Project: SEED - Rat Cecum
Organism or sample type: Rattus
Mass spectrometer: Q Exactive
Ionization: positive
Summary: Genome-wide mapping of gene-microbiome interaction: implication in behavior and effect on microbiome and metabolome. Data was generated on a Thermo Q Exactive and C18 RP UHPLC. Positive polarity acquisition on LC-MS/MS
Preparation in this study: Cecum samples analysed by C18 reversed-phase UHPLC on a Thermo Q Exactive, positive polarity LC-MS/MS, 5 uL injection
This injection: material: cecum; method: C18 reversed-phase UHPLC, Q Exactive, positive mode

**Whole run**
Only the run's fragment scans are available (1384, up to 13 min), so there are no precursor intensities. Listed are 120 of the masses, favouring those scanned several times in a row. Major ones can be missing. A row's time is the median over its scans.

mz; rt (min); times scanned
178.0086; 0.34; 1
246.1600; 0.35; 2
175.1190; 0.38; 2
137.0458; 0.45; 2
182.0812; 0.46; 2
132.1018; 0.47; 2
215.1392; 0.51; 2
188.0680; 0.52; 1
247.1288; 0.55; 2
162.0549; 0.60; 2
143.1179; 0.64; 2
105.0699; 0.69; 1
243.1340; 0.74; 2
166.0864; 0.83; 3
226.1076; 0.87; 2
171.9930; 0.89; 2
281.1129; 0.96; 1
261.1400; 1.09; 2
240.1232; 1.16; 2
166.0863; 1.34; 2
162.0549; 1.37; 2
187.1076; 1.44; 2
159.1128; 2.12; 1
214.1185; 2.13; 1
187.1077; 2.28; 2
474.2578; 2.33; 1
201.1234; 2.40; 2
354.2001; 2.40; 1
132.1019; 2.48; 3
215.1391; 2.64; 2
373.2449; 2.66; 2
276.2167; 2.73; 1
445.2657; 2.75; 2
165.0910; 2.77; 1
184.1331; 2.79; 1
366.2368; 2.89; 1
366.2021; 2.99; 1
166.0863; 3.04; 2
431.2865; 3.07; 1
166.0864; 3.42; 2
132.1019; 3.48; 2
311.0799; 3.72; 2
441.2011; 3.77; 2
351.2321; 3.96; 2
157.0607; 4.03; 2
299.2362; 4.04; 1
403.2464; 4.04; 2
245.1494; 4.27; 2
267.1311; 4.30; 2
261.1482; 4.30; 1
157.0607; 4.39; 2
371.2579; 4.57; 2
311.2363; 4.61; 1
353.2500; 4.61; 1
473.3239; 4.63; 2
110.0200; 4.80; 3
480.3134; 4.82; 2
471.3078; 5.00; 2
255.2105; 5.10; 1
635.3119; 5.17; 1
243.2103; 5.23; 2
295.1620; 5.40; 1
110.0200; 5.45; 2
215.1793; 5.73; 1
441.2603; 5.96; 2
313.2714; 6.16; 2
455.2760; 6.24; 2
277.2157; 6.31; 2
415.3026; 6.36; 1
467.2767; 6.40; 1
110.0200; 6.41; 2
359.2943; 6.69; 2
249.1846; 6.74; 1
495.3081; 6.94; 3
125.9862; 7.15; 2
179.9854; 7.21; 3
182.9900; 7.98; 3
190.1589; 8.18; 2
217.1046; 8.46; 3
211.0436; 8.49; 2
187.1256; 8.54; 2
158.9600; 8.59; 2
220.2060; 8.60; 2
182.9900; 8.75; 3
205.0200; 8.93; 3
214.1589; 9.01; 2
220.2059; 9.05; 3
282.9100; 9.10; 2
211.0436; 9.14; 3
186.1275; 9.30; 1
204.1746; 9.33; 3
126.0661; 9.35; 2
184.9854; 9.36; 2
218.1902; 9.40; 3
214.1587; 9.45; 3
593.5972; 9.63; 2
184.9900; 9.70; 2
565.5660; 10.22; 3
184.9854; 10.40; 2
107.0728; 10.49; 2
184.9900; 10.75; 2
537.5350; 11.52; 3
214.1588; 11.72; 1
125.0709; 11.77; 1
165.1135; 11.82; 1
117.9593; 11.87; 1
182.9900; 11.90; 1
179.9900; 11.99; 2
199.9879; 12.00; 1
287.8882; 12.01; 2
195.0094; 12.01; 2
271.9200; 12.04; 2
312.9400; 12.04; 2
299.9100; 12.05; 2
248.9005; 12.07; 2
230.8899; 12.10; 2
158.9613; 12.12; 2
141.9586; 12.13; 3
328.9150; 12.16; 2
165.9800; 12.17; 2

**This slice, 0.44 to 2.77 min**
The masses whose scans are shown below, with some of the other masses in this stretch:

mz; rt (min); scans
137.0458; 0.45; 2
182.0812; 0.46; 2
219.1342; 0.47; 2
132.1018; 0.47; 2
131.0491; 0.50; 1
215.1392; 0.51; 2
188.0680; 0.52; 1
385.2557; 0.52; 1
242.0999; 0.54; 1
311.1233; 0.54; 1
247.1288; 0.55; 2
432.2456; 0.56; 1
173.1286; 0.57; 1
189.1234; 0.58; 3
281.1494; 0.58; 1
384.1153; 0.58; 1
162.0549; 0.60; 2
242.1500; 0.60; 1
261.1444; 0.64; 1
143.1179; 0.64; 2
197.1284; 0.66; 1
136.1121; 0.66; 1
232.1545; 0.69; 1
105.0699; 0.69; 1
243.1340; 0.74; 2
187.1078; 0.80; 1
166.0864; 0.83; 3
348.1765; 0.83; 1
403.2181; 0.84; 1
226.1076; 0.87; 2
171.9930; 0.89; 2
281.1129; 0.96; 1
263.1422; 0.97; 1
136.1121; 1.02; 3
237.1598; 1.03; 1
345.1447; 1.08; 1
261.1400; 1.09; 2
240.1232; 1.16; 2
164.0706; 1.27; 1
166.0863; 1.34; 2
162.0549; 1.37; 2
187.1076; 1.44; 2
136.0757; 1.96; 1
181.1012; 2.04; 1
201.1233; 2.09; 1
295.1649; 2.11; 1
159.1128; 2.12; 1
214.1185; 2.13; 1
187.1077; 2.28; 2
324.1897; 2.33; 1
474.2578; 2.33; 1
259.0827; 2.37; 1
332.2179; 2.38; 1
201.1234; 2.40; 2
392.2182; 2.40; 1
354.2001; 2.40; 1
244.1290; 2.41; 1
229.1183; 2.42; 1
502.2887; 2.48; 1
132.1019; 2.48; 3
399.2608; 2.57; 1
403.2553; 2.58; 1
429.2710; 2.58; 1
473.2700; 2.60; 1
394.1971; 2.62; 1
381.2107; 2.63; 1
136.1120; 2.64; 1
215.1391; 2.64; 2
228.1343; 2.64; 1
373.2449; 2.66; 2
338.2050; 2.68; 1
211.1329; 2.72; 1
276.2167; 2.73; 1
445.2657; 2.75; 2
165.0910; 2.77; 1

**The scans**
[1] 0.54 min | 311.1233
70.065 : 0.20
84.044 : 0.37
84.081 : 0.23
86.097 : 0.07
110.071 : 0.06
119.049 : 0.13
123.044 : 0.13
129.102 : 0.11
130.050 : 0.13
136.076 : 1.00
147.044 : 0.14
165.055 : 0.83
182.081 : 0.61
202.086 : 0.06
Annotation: [M+H]+ of C14H18N2O6. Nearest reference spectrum Glutamyltyrosine, C(=O)(O)C(N)CCC(O)=NC(Cc1ccc(O)cc1)C(=O)O; the fit is partial, so an isomer is as likely.
Assigned peaks:
  84.044 C4H6NO+
  119.049 C8H7O+ (C6H12N2O5 lost)
  123.044 C7H7O2+ (C7H12N2O4 lost)
  130.050 C5H8NO3+ (C9H11NO3 lost)
  136.076 C8H10NO+ (C6H9NO5 lost)
  147.044 C9H7O2+ (C5H12N2O4 lost)
  165.055 C9H9O3+ (C5H10N2O3 lost)
  182.081 C9H12NO3+ (C5H7NO3 lost)
  202.086 C12H12NO2+ (C2H7NO4 lost)

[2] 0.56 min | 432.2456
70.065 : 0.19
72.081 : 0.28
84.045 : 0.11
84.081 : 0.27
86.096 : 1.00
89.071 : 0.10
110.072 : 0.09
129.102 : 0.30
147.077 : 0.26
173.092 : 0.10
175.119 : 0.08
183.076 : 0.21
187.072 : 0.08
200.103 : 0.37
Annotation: Ion C18H34N5O7+, likely [M+H]+ of C18H33N5O7; structure open. (p = 0.98).
Assigned peaks:
  70.065 C4H8N+
  72.081 C4H10N+
  84.045 C4H6NO+
  84.081 C5H10N+
  86.096 C5H12N+
  89.071 C3H9N2O+
  110.072 C5H8N3+
  129.102 C6H13N2O+
  147.077 C5H11N2O3+
  173.092 C7H13N2O3+
  175.119 C6H15N4O2+
  183.076 C8H11N2O3+
  187.072 C7H11N2O4+
  200.103 C8H14N3O3+

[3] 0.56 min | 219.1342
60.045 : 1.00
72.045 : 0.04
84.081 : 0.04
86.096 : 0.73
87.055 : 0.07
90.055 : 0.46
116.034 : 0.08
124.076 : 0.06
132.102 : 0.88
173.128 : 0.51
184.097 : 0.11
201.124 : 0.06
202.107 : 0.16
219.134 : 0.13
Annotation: C9H18N2O4, seen as [M+H]+. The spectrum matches Serylleucine, CC(C)CC(NC(=O)C(N)CO)C(=O)O (MSI level 2). Regioisomers cannot be ruled out by MS2.
Assigned peaks:
  60.045 C2H6NO+ (C7H13NO3 lost)
  86.096 C5H12N+ (C4H7NO4 lost)
  87.055 C3H7N2O+ (C6H12O3 lost)
  90.055 C3H8NO2+ (C6H11NO2 lost)
  132.102 C6H14NO2+ (C3H5NO2 lost)
  173.128 C8H17N2O2+ (CH2O2 lost)
  184.097 C9H14NO3+ (H2O + NH3 lost)
  201.124 C9H17N2O3+ (H2O lost)
  202.107 C9H16NO4+ (NH3 lost)
  219.134 C9H19N2O4+ precursor

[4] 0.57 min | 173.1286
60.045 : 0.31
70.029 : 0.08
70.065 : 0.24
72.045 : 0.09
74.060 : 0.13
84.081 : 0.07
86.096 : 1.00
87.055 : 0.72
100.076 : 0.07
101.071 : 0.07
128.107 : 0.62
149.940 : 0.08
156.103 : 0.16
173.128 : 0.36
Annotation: Ion formula C8H17N2O2+; adduct and structure open. (p = 1.00). Class: Carboxylic acids and derivatives. Possibly formed in the source.
Assigned peaks:
  60.045 C2H6NO+ (C6H11NO lost)
  70.029 C3H4NO+ (C5H13NO lost)
  70.065 C4H8N+ (C4H9NO2 lost)
  72.045 C3H6NO+ (C5H11NO lost)
  74.060 C3H8NO+ (C5H9NO lost)
  84.081 C5H10N+ (C3H7NO2 lost)
  86.096 C5H12N+ (C3H5NO2 lost)
  87.055 C3H7N2O+ (C5H10O lost)
  100.076 C5H10NO+ (C3H7NO lost)
  101.071 C4H9N2O+ (C4H8O lost)
  128.107 C7H14NO+ (CH3NO lost)
  156.103 C8H14NO2+ (NH3 lost)
  173.128 C8H17N2O2+ precursor

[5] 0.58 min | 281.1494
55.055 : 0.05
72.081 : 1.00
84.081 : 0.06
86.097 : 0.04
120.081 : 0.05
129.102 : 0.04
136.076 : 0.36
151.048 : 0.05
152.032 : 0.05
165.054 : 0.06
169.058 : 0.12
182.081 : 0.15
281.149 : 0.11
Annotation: Formula C14H20N2O4, ion [M+H]+. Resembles Val-Tyr (CC(C)C(N)C(=O)NC(Cc1ccc(O)cc1)C(=O)O) but not peak for peak; possibly an isomer.
Assigned peaks:
  55.055 C4H7+
  72.081 C4H10N+
  136.076 C8H10NO+ (C6H11NO3 lost)
  165.054 C9H9O3+ (C5H12N2O lost)
  182.081 C9H12NO3+ (C5H9NO lost)
  281.149 C14H21N2O4+ precursor

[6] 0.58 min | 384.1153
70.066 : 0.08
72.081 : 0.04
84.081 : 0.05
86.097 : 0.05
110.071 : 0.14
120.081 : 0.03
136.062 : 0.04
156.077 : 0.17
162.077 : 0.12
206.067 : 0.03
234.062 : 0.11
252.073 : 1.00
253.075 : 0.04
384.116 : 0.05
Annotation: C14H17N5O8, [M+H]+: S-N6-succinyladenosine or an isomer (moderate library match). O=C(O)CC(Nc1ncnc2c1ncn2C1OC(CO)C(O)C1O)C(=O)O. Compound class: Nucleosides, nucleotides, and analogues / Purine nucleosides.
Assigned peaks:
  136.062 C5H6N5+
  206.067 C8H8N5O2+ (C6H10O6 lost)
  234.062 C9H8N5O3+ (C5H10O5 lost)
  252.073 C9H10N5O4+ (C5H8O4 lost)
  384.116 C14H18N5O8+ precursor

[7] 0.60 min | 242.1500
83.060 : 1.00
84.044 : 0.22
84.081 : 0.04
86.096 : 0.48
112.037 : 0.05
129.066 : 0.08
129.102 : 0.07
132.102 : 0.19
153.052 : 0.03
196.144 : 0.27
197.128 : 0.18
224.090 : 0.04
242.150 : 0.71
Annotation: Ion formula C11H20N3O3+; adduct and structure open. (p = 0.99). Class: Carboxylic acids and derivatives.
Assigned peaks:
  83.060 C4H7N2+ (C7H13NO3 lost)
  84.044 C4H6NO+ (C7H14N2O2 lost)
  84.081 C5H10N+ (C6H10N2O3 lost)
  86.096 C5H12N+ (C6H8N2O3 lost)
  129.066 C5H9N2O2+ (C6H11NO lost)
  129.102 C6H13N2O+ (C5H7NO2 lost)
  132.102 C6H14NO2+ (C5H6N2O lost)
  196.144 C10H18N3O+ (CH2O2 lost)
  197.128 C10H17N2O2+ (CH3NO lost)
  242.150 C11H20N3O3+ precursor

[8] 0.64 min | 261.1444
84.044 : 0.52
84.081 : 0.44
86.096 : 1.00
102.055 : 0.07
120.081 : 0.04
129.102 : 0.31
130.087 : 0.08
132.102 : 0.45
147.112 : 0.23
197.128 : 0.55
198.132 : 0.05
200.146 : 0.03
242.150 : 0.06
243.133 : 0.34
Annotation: Ion C11H21N2O5+, likely [M+H]+ of C11H20N2O5; structure open. (p = 0.97).
Assigned peaks:
  84.044 C4H6NO+ (C7H15NO4 lost)
  84.081 C5H10N+ (C6H11NO5 lost)
  86.096 C5H12N+ (C6H9NO5 lost)
  102.055 C4H8NO2+ (C7H13NO3 lost)
  120.081 C8H10N+
  129.102 C6H13N2O+ (C5H8O4 lost)
  130.087 C6H12NO2+ (C5H9NO3 lost)
  132.102 C6H14NO2+ (C5H7NO3 lost)
  147.112 C6H15N2O2+ (C5H6O3 lost)
  197.128 C10H17N2O2+ (CH2O2 + H2O lost)
  243.133 C11H19N2O4+ (H2O lost)
Ranked candidates for C11H20N2O5 [M+H]+:
  19% Glu-Leu, CC(C)CC(NC(=O)C(N)CCC(=O)O)C(=O)O
  10% glutamylisoleucine, CCC(C)C(NC(=O)C(N)CCC(=O)O)C(=O)O
  71% none of these

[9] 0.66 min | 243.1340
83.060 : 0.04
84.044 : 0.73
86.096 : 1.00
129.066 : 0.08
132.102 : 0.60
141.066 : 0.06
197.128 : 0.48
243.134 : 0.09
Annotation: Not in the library, but it fragments like Pyroglutamylvaline (CC(C)C(NC(=O)C1CCC(=O)N1)C(=O)O) offset by +14.0157 = +CH2. That gives C11H18N2O4 ([M+H]+). Most simply one more CH2 (methylated form or homolog), position undetermined. Treat the relationship as a lead only.
Assigned peaks:
  84.044 C4H6NO+ (C7H13NO3 lost)
  86.096 C5H12N+ (C6H7NO4 lost)
  129.066 C5H9N2O2+ (C6H10O2 lost)
  132.102 C6H14NO2+ (C5H5NO2 lost)
  197.128 C10H17N2O2+ (CH2O2 lost)
  243.134 C11H19N2O4+ precursor

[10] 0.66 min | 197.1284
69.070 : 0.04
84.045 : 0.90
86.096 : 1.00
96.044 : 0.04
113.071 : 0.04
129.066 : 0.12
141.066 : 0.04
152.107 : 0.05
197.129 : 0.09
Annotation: Ion formula C10H17N2O2+; adduct and structure open. (p = 0.93). Class: Carboxylic acids and derivatives.
Assigned peaks:
  69.070 C5H9+ (C5H8N2O2 lost)
  84.045 C4H6NO+ (C6H11NO lost)
  86.096 C5H12N+ (C5H5NO2 lost)
  113.071 C5H9N2O+ (C5H8O lost)
  129.066 C5H9N2O2+ (C5H8 lost)
  141.066 C6H9N2O2+ (C4H8 lost)
  152.107 C9H14NO+ (CH3NO lost)
  197.129 C10H17N2O2+ precursor

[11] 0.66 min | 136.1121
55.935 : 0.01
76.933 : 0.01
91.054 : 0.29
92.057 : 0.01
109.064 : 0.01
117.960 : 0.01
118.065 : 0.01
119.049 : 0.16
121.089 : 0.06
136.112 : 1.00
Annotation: Ion formula C9H14N+; adduct and structure open. (p = 1.00).
Assigned peaks:
  91.054 C7H7+ (C2H7N lost)
  121.089 C8H11N+•
  136.112 C9H14N+ precursor

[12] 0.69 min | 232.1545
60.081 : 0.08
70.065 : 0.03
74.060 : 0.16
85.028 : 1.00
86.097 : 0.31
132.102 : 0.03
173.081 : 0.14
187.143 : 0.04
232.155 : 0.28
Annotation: Level 3: CAR 4:0 | C11H21NO4 | [M+H]+. The spectrum gives chain length, not branching or attachment site.
Assigned peaks:
  60.081 C3H10N+ (C8H12O4 lost)
  74.060 C3H8NO+ (C8H14O3 lost)
  85.028 C4H5O2+ (C7H17NO2 lost)
  86.097 C5H12N+ (C6H10O4 lost)
  173.081 C8H13O4+ (C3H9N lost)
  232.155 C11H22NO4+ precursor

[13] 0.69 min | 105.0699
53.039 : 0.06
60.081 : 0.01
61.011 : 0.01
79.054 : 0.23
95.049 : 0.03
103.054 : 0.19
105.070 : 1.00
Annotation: Ion formula C8H9+; adduct and structure open. (p = 1.00).
Assigned peaks:
  53.039 C4H5+ (C4H4 lost)
  79.054 C6H7+ (C2H2 lost)
  105.070 C8H9+ precursor

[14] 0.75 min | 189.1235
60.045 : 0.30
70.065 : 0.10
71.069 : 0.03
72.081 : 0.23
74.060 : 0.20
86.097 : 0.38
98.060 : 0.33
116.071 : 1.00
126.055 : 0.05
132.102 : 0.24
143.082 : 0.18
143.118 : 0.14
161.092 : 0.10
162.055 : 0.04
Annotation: Ion C8H17N2O3+, likely [M+H]+ of C8H16N2O3; structure open. (p = 0.96). Class: Carboxylic acids and derivatives.
Assigned peaks:
  60.045 C2H6NO+ (C6H11NO2 lost)
  70.065 C4H8N+ (C4H9NO3 lost)
  72.081 C4H10N+ (C4H7NO3 lost)
  74.060 C3H8NO+ (C5H9NO2 lost)
  86.097 C5H12N+ (C3H5NO3 lost)
  98.060 C5H8NO+ (C3H9NO2 lost)
  116.071 C5H10NO2+ (C3H7NO lost)
  126.055 C6H8NO2+
  132.102 C6H14NO2+ (C2H3NO lost)
  143.082 C6H11N2O2+ (C2H6O lost)
  143.118 C7H15N2O+ (CH2O2 lost)
  161.092 C6H13N2O3+ (C2H4 lost)

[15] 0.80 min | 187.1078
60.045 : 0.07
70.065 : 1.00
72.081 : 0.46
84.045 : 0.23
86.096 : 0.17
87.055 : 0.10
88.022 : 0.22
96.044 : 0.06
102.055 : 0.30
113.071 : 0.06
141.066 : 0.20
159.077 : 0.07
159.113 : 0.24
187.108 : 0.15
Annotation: Ion formula C8H15N2O3+; adduct and structure open. (p = 1.00).
Assigned peaks:
  60.045 C2H6NO+ (C6H9NO2 lost)
  70.065 C4H8N+ (C4H7NO3 lost)
  72.081 C4H10N+ (C4H5NO3 lost)
  84.045 C4H6NO+ (C4H9NO2 lost)
  86.096 C5H12N+ (C3H3NO3 lost)
  87.055 C3H7N2O+ (C5H8O2 lost)
  96.044 C5H6NO+ (C3H9NO2 lost)
  102.055 C4H8NO2+ (C4H7NO lost)
  113.071 C5H9N2O+ (C3H6O2 lost)
  141.066 C6H9N2O2+ (C2H6O lost)
  159.113 C7H15N2O2+ (CO lost)
  187.108 C8H15N2O3+ precursor

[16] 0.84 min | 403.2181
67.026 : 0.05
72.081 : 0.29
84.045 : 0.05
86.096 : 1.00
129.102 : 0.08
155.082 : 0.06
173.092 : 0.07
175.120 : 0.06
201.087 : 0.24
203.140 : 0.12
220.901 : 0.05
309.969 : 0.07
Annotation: Ion C17H31N4O7+, likely [M+H]+ of C17H30N4O7; structure open. (p = 0.97).
Assigned peaks:
  72.081 C4H10N+
  84.045 C4H6NO+
  86.096 C5H12N+
  129.102 C6H13N2O+
  155.082 C7H11N2O2+
  173.092 C7H13N2O3+
  201.087 C8H13N2O4+
  203.140 C9H19N2O3+

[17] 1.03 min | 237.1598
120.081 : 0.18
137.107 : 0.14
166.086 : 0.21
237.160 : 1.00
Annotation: Ion formula C13H21N2O2+; adduct and structure open. (p = 0.98).
Assigned peaks:
  120.081 C8H10N+ (C5H11NO2 lost)
  137.107 C8H13N2+ (C5H8O2 lost)
  166.086 C9H12NO2+ (C4H9N lost)
  237.160 C13H21N2O2+ precursor

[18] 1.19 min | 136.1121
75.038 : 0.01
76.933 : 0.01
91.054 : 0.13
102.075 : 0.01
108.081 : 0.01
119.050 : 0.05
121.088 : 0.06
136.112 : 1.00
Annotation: Ion formula C9H14N+; adduct and structure open. (p = 1.00).
Assigned peaks:
  91.054 C7H7+ (C2H7N lost)
  108.081 C7H10N+ (C2H4 lost)
  121.088 C8H11N+•
  136.112 C9H14N+ precursor

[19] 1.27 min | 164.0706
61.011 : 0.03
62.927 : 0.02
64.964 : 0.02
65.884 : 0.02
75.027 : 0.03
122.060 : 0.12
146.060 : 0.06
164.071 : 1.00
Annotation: Ion formula C9H10NO2+; adduct and structure open. (p = 0.99).
Assigned peaks:
  122.060 C7H8NO+ (C2H2O lost)
  146.060 C9H8NO+ (H2O lost)
  164.071 C9H10NO2+ precursor
Ranked candidates for C9H9NO2 [M+H]+:
  11% 7-Hydroxy-3,4-dihydrocarbostyril, O=C1CCc2ccc(O)cc2N1
  5% 5-hydroxy-3,4-dihydro-2(1h)-quinolinone, O=C1CCc2c(O)cccc2N1
  4% O=C1CCc2cc(O)ccc2N1
  80% none of these

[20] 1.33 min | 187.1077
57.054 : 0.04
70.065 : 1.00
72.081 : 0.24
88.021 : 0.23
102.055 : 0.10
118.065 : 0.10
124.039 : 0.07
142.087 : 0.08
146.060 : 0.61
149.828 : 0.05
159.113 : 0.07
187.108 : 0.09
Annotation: Ion formula C8H15N2O3+; adduct and structure open. Possibly formed in the source. (p = 0.99).
Assigned peaks:
  70.065 C4H8N+ (C4H7NO3 lost)
  72.081 C4H10N+ (C4H5NO3 lost)
  102.055 C4H8NO2+ (C4H7NO lost)
  124.039 C6H6NO2+
  142.087 C7H12NO2+ (CH3NO lost)
  159.113 C7H15N2O2+ (CO lost)
  187.108 C8H15N2O3+ precursor

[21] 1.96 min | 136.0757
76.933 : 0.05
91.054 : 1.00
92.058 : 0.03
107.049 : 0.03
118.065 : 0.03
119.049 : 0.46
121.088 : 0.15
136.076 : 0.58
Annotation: Ion formula C8H10NO+; adduct and structure open. (p = 1.00).
Assigned peaks:
  91.054 C7H7+ (CH3NO lost)
  119.049 C8H7O+ (NH3 lost)
  136.076 C8H10NO+ precursor

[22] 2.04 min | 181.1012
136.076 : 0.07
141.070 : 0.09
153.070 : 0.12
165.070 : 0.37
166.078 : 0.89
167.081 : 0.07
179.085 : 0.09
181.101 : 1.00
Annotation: Ion formula C14H13+; adduct and structure open. (p = 1.00).
Assigned peaks:
  141.070 C11H9+ (C3H4 lost)
  153.070 C12H9+ (C2H4 lost)
  165.070 C13H9+ (CH4 lost)
  166.078 C13H10+•
  181.101 C14H13+ precursor

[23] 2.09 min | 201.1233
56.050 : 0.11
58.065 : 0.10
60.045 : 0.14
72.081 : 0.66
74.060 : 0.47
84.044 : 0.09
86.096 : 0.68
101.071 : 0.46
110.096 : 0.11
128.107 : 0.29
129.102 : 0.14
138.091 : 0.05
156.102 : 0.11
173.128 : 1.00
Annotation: Ion formula C9H17N2O3+; adduct and structure open. (p = 0.99). Class: Carboxylic acids and derivatives.
Assigned peaks:
  56.050 C3H6N+ (C6H11NO3 lost)
  58.065 C3H8N+ (C6H9NO3 lost)
  60.045 C2H6NO+ (C7H11NO2 lost)
  72.081 C4H10N+ (C5H7NO3 lost)
  74.060 C3H8NO+ (C6H9NO2 lost)
  84.044 C4H6NO+ (C5H11NO2 lost)
  86.096 C5H12N+ (C4H5NO3 lost)
  101.071 C4H9N2O+ (C5H8O2 lost)
  110.096 C7H12N+ (C2H5NO3 lost)
  128.107 C7H14NO+ (C2H3NO2 lost)
  129.102 C6H13N2O+ (C3H4O2 lost)
  138.091 C8H12NO+ (CH5NO2 lost)
  156.102 C8H14NO2+ (CH3NO lost)
  173.128 C8H17N2O2+ (CO lost)

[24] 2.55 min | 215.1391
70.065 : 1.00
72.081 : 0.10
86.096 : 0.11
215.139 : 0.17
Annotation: [M+H]+, C10H18N2O3, C(C)(C)C(NC(=O)C1CCCN1)C(=O)O, H-Pro-Val-OH [level 2].
Assigned peaks:
  70.065 C4H8N+ pyrrolinium (proline/pyrrolidine immonium)
  72.081 C4H10N+ valine immonium
  86.096 C5H12N+ (C5H7NO3 lost)
  215.139 C10H19N2O3+ precursor

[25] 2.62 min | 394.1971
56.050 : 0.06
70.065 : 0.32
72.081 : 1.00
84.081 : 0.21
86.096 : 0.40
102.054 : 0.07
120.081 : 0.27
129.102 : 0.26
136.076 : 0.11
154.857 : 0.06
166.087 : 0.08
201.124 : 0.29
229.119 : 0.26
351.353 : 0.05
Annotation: [M+H]+ of C19H27N3O6; a weak lead is Val-Glu-Phe, CC(C)C(N)C(=O)NC(CCC(=O)O)C(=O)NC(Cc1ccccc1)C(=O)O or something close to it. (p = 0.68). Class: Carboxylic acids and derivatives.
Assigned peaks:
  56.050 C3H6N+
  70.065 C4H8N+
  72.081 C4H10N+
  84.081 C5H10N+
  86.096 C5H12N+
  102.054 C4H8NO2+
  120.081 C8H10N+
  129.102 C6H13N2O+
  136.076 C8H10NO+
  166.087 C9H12NO2+
  201.124 C9H17N2O3+ (C10H11NO3 lost)
  229.119 C10H17N2O4+ (C9H11NO2 lost)

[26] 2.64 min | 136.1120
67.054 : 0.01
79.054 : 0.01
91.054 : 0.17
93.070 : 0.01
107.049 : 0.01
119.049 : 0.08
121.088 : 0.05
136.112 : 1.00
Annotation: Ion formula C9H14N+; adduct and structure open. (p = 1.00).
Assigned peaks:
  67.054 C5H7+ (C4H7N lost)
  91.054 C7H7+ (C2H7N lost)
  93.070 C7H9+ (C2H5N lost)
  121.088 C8H11N+•
  136.112 C9H14N+ precursor

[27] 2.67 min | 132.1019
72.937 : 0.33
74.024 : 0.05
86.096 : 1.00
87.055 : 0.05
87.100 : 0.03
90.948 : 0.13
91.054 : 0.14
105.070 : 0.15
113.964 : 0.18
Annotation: Ion C6H14NO2+, likely [M+H]+ of C6H13NO2; structure open. (p = 0.95). Class: Carboxylic acids and derivatives.
Assigned peaks:
  74.024 C2H4NO2+ (C4H10 lost)
  86.096 C5H12N+ (CH2O2 lost)
Ranked candidates for C6H13NO2 [M+H]+:
  49% Isoleucine, CCC(C)C(N)C(=O)O
  6% Leucine, CC(C)CC(N)C(=O)O
  45% none of these

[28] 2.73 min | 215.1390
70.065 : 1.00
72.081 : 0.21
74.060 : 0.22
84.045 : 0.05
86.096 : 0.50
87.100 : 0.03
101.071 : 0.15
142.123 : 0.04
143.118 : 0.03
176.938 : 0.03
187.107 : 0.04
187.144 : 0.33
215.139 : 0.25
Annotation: Ion C10H19N2O3+, likely [M+H]+ of C10H18N2O3; structure open. (p = 0.92). Class: Carboxylic acids and derivatives.
Assigned peaks:
  70.065 C4H8N+ (C6H11NO3 lost)
  72.081 C4H10N+ (C6H9NO3 lost)
  74.060 C3H8NO+ (C7H11NO2 lost)
  84.045 C4H6NO+ (C6H13NO2 lost)
  86.096 C5H12N+ (C5H7NO3 lost)
  101.071 C4H9N2O+ (C6H10O2 lost)
  142.123 C8H16NO+ (C2H3NO2 lost)
  187.144 C9H19N2O2+ (CO lost)
  215.139 C10H19N2O3+ precursor

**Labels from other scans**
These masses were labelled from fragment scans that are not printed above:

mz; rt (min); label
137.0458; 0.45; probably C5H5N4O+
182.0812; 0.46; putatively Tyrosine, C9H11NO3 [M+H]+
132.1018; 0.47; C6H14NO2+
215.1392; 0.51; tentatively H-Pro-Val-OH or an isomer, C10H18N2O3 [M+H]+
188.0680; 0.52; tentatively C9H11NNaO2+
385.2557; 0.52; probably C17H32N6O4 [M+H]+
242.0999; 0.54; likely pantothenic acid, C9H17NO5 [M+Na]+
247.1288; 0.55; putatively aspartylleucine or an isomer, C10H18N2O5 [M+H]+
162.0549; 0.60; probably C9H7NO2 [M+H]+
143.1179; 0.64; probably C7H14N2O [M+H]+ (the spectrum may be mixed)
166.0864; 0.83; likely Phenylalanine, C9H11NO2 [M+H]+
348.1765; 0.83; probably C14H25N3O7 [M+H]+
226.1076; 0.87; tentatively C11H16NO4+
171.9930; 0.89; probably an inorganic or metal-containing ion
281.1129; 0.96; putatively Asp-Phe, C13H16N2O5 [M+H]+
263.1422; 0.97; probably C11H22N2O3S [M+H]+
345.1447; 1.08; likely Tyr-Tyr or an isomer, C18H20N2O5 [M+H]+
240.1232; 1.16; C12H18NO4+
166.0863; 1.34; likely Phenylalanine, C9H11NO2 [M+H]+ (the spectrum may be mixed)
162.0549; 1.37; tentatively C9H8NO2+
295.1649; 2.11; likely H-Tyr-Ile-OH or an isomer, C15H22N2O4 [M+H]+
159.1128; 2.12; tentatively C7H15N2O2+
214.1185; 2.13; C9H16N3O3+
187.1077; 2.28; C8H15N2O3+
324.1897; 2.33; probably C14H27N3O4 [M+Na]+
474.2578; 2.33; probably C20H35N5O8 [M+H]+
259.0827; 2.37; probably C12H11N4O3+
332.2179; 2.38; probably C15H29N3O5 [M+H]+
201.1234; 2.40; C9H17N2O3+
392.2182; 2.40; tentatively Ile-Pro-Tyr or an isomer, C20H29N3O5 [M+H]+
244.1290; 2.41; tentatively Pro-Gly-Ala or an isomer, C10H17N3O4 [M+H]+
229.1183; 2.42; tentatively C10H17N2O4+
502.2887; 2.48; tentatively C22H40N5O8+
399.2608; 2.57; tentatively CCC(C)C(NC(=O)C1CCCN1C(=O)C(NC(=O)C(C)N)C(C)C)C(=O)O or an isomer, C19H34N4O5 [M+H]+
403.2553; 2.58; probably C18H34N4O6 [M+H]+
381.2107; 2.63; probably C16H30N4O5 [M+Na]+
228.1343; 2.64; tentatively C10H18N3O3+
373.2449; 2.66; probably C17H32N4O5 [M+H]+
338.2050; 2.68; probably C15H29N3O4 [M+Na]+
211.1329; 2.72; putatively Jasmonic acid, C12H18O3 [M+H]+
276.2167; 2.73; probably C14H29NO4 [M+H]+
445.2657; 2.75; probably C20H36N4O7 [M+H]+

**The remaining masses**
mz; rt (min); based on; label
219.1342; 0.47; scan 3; putatively Serylleucine or an isomer, C9H18N2O4 [M+H]+
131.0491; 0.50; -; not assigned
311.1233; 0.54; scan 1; tentatively Glutamyltyrosine or an isomer, C14H18N2O6 [M+H]+
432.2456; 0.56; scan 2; probably C18H33N5O7 [M+H]+
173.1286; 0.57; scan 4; C8H17N2O2+
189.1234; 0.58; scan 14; probably C8H16N2O3 [M+H]+
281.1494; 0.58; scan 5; tentatively Val-Tyr or an isomer, C14H20N2O4 [M+H]+
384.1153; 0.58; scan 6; tentatively S-N6-succinyladenosine or an isomer, C14H17N5O8 [M+H]+
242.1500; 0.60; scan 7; C11H20N3O3+
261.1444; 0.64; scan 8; probably C11H20N2O5 [M+H]+
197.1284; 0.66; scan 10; C10H17N2O2+
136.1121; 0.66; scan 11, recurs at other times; C9H14N+ (perhaps background, or a peak's tail)
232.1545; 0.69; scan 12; CAR 4:0, C11H21NO4 [M+H]+
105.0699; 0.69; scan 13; C8H9+
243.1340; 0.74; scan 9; probably C11H18N2O4 [M+H]+
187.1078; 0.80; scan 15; C8H15N2O3+
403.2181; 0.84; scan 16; probably C17H30N4O7 [M+H]+
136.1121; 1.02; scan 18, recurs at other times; C9H14N+ (perhaps background, or a peak's tail)
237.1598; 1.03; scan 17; C13H21N2O2+
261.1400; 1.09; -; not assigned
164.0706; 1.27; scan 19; C9H10NO2+
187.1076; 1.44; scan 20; C8H15N2O3+
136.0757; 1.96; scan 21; C8H10NO+
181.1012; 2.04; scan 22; C14H13+
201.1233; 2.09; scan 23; C9H17N2O3+
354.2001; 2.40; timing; probably [M+Na]+ of the molecule that gives 332.2179 (C15H29N3O5)
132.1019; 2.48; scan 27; probably C6H13NO2 [M+H]+
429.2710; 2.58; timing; probably [2M+H]+ of the molecule that gives 215.1391 (putatively H-Pro-Val-OH)
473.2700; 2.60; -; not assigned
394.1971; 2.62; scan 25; tentatively Val-Glu-Phe or an isomer, C19H27N3O6 [M+H]+
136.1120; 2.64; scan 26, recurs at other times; C9H14N+ (perhaps background, or a peak's tail)
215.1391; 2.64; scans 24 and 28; putatively H-Pro-Val-OH, C10H18N2O3 [M+H]+
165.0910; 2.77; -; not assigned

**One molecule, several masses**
- At 2.38 min, 2 masses probably come from one molecule, C15H29N3O5: 332.2179 [M+H]+ and 354.2001 [M+Na]+.
- At 2.64 min, 2 masses probably come from one molecule, putatively H-Pro-Val-OH (C10H18N2O3): 215.1391 [M+H]+ and 429.2710 [2M+H]+.